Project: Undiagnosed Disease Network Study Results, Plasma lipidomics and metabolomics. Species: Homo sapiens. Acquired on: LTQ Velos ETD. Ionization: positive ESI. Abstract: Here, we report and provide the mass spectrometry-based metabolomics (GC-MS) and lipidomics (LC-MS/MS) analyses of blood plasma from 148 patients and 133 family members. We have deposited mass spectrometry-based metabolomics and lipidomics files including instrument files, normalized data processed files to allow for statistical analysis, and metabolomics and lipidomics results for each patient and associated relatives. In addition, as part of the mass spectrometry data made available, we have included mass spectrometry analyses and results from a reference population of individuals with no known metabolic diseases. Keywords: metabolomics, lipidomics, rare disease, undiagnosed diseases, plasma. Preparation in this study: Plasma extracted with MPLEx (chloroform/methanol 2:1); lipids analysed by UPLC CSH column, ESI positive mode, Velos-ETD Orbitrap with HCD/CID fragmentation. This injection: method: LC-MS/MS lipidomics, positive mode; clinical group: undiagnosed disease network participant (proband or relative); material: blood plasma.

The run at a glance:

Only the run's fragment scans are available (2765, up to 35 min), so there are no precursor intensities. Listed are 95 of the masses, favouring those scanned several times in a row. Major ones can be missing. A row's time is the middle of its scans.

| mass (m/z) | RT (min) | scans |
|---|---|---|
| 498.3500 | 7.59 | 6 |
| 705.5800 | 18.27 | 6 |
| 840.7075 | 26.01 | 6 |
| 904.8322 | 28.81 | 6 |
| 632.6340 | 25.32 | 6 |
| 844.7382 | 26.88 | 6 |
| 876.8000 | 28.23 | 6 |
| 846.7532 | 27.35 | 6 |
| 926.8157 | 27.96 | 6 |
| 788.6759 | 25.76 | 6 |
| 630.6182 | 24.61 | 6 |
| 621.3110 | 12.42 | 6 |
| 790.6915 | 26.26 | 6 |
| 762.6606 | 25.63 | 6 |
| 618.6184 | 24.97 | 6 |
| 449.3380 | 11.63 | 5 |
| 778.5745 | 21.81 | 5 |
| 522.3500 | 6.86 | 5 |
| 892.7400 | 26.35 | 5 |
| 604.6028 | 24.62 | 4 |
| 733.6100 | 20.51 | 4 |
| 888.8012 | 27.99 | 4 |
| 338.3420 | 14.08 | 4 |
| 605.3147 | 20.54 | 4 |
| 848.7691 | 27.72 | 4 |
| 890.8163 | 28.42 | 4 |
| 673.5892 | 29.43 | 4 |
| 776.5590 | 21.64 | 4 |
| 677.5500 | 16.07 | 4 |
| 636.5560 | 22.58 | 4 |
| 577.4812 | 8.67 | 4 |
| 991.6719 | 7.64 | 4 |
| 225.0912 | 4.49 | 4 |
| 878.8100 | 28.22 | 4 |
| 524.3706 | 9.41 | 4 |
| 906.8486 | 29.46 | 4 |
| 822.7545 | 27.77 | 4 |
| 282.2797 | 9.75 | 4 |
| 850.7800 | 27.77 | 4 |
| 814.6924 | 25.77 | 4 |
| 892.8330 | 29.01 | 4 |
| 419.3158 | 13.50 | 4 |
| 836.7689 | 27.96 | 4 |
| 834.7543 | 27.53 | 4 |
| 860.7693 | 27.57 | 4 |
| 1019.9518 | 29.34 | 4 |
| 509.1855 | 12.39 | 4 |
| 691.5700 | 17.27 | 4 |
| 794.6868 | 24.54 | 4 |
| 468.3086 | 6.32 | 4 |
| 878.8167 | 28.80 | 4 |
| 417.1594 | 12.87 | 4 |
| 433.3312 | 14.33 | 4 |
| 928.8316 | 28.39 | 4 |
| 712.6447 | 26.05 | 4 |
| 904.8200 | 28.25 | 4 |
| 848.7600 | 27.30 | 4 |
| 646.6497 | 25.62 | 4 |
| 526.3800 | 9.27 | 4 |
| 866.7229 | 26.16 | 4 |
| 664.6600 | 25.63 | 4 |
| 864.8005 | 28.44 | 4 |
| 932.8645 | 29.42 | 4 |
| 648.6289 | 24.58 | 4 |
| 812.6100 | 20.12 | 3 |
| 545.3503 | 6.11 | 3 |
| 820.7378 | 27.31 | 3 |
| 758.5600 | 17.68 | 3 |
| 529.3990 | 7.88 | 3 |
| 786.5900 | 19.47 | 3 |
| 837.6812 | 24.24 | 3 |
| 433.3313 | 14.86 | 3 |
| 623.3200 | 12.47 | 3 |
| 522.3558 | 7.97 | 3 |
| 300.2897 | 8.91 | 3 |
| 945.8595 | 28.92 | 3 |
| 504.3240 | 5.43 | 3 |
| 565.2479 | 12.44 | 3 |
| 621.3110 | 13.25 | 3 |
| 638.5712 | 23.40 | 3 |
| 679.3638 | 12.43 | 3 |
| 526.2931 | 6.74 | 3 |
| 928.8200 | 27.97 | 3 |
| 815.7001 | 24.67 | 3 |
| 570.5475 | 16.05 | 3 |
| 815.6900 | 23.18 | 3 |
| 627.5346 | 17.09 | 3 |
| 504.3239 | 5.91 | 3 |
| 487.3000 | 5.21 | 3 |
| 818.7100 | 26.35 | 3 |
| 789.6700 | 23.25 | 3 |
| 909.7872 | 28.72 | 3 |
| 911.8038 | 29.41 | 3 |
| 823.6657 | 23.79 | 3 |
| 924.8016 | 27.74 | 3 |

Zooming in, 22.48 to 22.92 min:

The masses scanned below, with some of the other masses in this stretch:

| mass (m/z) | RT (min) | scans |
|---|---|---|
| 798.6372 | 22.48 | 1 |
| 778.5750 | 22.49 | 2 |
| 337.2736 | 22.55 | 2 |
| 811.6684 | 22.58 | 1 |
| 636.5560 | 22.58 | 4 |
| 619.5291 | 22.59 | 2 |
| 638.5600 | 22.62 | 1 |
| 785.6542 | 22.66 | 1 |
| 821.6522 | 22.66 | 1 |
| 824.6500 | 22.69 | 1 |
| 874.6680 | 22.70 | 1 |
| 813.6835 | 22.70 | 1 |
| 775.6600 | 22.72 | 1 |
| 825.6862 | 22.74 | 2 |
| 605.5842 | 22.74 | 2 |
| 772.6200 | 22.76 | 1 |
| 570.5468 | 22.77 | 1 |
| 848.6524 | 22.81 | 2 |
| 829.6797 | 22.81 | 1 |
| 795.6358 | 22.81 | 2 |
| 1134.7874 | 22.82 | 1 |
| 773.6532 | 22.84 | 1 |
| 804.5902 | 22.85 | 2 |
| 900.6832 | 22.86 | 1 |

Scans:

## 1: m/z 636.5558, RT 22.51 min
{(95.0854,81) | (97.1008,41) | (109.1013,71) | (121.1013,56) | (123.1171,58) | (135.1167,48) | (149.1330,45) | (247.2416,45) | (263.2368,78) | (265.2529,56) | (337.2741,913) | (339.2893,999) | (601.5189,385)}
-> Lipid: DG 18:1_18:2 (C39H70O5, [M+NH4]+).
Peak assignments: 601.5189 = C39H69O4+ (loss of H2O + NH3); 339.2893 = C21H39O3+; 337.2741 = C21H37O3+; 265.2529 = C18H33O+; 263.2368 = C18H31O+; 247.2416 = C18H31+; 149.1330 = C11H17+; 135.1167 = C10H15+; 123.1171 = C9H15+; 121.1013 = C9H13+; 109.1013 = C8H13+; 97.1008 = C7H13+; 95.0854 = C7H11+

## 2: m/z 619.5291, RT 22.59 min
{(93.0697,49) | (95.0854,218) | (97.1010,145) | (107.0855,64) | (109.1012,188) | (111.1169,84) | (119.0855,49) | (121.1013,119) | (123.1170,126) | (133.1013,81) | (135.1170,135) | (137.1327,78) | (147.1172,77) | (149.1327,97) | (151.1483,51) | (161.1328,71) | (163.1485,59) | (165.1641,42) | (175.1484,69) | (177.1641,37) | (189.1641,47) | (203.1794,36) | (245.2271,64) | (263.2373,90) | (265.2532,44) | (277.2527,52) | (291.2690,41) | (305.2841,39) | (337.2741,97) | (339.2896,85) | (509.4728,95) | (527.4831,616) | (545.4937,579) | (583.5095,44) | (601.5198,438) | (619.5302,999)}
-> Elutes with scan 1, and together they fit one molecule, C39H70O5, as [M+NH4]+ there and [M+H]+ here. The ion is then C39H71O5+.
Peak assignments: 619.5302 = precursor; 601.5198 = C39H69O4+ (loss of H2O); 583.5095 = C39H67O3+ (loss of 2 H2O); 545.4937 = C36H65O3+ (loss of C3H6O2); 527.4831 = C36H63O2+ (loss of C3H8O3); 509.4728 = C36H61O+; 339.2896 = C21H39O3+; 337.2741 = C21H37O3+; 305.2841 = C21H37O+; 291.2690 = C20H35O+; 277.2527 = C19H33O+; 265.2532 = C18H33O+; 263.2373 = C18H31O+; 245.2271 = C18H29+; 203.1794 = C15H23+; 189.1641 = C14H21+; 177.1641 = C13H21+; 175.1484 = C13H19+; 165.1641 = C12H21+; 163.1485 = C12H19+; 161.1328 = C12H17+; 151.1483 = C11H19+; 149.1327 = C11H17+; 147.1172 = C11H15+; 137.1327 = C10H17+; 135.1170 = C10H15+; 133.1013 = C10H13+; 123.1170 = C9H15+; 121.1013 = C9H13+; 119.0855 = C9H11+; 111.1169 = C8H15+; 109.1012 = C8H13+; 107.0855 = C8H11+; 97.1010 = C7H13+; 95.0854 = C7H11+; 93.0697 = C7H9+

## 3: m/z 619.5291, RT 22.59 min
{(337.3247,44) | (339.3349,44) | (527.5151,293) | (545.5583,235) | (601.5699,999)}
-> Elutes with scan 1, and together they fit one molecule, C39H70O5, as [M+NH4]+ there and [M+H]+ here. The ion is then C39H71O5+.

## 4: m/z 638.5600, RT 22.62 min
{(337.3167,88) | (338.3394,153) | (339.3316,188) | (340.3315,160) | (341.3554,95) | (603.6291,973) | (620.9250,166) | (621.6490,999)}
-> Likely inorganic or metal-containing ion. (p = 0.80)

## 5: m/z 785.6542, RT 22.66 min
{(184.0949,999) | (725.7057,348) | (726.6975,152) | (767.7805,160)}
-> Ion formula C45H90N2O6P+; adduct and structure open. A better scan would help confirm this.

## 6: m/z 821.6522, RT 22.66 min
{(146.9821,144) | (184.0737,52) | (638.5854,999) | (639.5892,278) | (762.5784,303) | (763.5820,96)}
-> Likely formula C46H91N2O6P ([M+Na]+, ion C46H91N2NaO6P+). (p = 0.99). Likely class: Sphingolipids.
Peak assignments: 762.5784 = C43H82NNaO6P+ (loss of C3H9N); 146.9821 = C2H5NaO4P+

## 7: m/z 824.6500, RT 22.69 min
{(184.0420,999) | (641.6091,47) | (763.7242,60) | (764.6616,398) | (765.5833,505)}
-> Best ion formula, uncertain: C48H91NO7P+. A better scan would help confirm this.

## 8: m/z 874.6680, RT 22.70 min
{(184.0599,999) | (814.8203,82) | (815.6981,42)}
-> Likely formula C52H92NO7P ([M+H]+, ion C52H93NO7P+). (p = 0.92). Likely class: Glycerophospholipids. A better scan would help confirm this.
Peak assignments: 184.0599 = C8H10NO4+

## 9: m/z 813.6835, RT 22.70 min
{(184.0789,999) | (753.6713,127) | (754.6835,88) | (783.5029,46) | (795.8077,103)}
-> Best ion formula, uncertain: C47H94N2O6P+. Much of the strong signal is not assigned to this ion.

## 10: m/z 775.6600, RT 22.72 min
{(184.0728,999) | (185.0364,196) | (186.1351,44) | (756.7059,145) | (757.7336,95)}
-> A weak lead: PE-Cer 42:1;O2, C44H89N2O6P, [M+H]+. The selected precursor is its M+2 isotope peak. (p = 0.60)

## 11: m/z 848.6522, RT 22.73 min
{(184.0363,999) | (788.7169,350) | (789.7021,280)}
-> Likely formula C50H90NO7P ([M+H]+, ion C50H91NO7P+). A better scan would help confirm this. (p = 0.79).
Peak assignments: 184.0363 = C4H11NO5P+

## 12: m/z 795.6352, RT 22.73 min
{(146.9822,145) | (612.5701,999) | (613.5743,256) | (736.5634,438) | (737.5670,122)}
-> Likely formula C44H89N2O6P ([M+Na]+, ion C44H89N2NaO6P+). (p = 0.78).
Peak assignments: 736.5634 = C41H80NNaO6P+ (loss of C3H9N); 146.9822 = C2H5NaO4P+

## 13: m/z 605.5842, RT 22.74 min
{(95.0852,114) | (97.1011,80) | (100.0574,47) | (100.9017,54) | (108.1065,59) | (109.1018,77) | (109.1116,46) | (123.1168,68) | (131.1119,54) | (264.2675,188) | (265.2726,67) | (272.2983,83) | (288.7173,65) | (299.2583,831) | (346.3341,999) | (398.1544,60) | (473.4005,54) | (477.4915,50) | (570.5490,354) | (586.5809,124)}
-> Likely inorganic or metal-containing ion. A better scan would help confirm this. (p = 0.78)

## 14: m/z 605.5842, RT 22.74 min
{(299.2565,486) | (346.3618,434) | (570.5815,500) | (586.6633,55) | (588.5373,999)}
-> Likely inorganic or metal-containing ion. (p = 0.80)

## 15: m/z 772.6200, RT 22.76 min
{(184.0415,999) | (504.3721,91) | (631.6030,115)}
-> Best ion formula, uncertain: C44H87NO7P+. A better scan would help confirm this. Much of the strong signal is not assigned to this ion.

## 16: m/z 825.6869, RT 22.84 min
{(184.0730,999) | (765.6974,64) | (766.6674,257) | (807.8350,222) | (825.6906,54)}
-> Precursor ion composition C48H94N2O6P+; no structure assigned.
Peak assignments: 825.6906 = precursor; 184.0730 = C5H15NO4P+

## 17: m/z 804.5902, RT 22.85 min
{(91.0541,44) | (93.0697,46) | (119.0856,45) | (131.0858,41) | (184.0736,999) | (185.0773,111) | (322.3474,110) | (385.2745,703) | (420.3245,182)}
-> Ion formula C47H83NO7P+; adduct and structure open. (p = 1.00). Likely class: Glycerophospholipids.
Peak assignments: 420.3245 = C22H47NO4P+; 385.2745 = C25H37O3+; 322.3474 = C22H44N+; 184.0736 = C5H15NO4P+; 131.0858 = C10H11+; 119.0856 = C9H11+; 93.0697 = C7H9+; 91.0541 = C7H7+

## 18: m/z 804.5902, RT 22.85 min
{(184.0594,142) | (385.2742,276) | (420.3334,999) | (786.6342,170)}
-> Ion formula C47H83NO7P+; adduct and structure open. A better scan would help confirm this.

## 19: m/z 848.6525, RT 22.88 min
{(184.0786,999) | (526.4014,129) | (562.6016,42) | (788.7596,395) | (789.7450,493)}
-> Best ion formula, uncertain: C50H91NO7P+. Much of the strong signal is not assigned to this ion.

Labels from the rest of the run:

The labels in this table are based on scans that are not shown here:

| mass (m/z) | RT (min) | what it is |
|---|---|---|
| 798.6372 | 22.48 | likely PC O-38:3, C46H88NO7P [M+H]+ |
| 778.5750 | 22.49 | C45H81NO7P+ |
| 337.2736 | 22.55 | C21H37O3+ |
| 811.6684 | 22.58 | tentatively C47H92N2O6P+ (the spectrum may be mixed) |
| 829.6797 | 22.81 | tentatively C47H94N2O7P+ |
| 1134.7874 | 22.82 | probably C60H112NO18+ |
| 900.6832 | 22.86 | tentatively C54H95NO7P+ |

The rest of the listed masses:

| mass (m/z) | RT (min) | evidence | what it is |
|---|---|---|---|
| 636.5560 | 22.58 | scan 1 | DG 18:1_18:2, C39H70O5 [M+NH4]+ |
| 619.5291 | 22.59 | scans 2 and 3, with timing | probably [M+H]+ of the molecule that gives 636.5560 (DG 18:1_18:2) |
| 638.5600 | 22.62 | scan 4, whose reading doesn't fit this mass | unknown |
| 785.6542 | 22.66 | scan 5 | probably C45H90N2O6P+ |
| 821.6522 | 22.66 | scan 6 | probably C46H91N2O6P [M+Na]+ |
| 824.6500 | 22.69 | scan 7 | tentatively C48H91NO7P+ |
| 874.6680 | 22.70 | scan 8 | probably C52H92NO7P [M+H]+ |
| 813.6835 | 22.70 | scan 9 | tentatively C47H94N2O6P+ (the spectrum may be mixed) |
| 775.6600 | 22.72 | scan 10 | perhaps an isotope peak of C44H90N2O6P+ |
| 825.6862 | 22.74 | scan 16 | C48H94N2O6P+ |
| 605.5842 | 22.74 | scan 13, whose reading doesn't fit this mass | unknown |
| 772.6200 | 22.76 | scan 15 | tentatively C44H87NO7P+ (the spectrum may be mixed) |
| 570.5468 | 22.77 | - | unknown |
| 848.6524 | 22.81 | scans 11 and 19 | probably C50H90NO7P [M+H]+ |
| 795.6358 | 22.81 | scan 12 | probably C44H89N2O6P [M+Na]+ |
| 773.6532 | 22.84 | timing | probably [M+H]+ of the molecule that gives 795.6358 (C44H89N2O6P) |
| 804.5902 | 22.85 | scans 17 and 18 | C47H83NO7P+ |

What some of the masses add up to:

- At 22.58 min, 2 masses probably come from one molecule, DG 18:1_18:2 (C39H70O5): 636.5560 [M+NH4]+ and 619.5291 [M+H]+.
- At 22.81 min, 2 masses probably come from one molecule, C44H89N2O6P: 795.6358 [M+Na]+ and 773.6532 [M+H]+.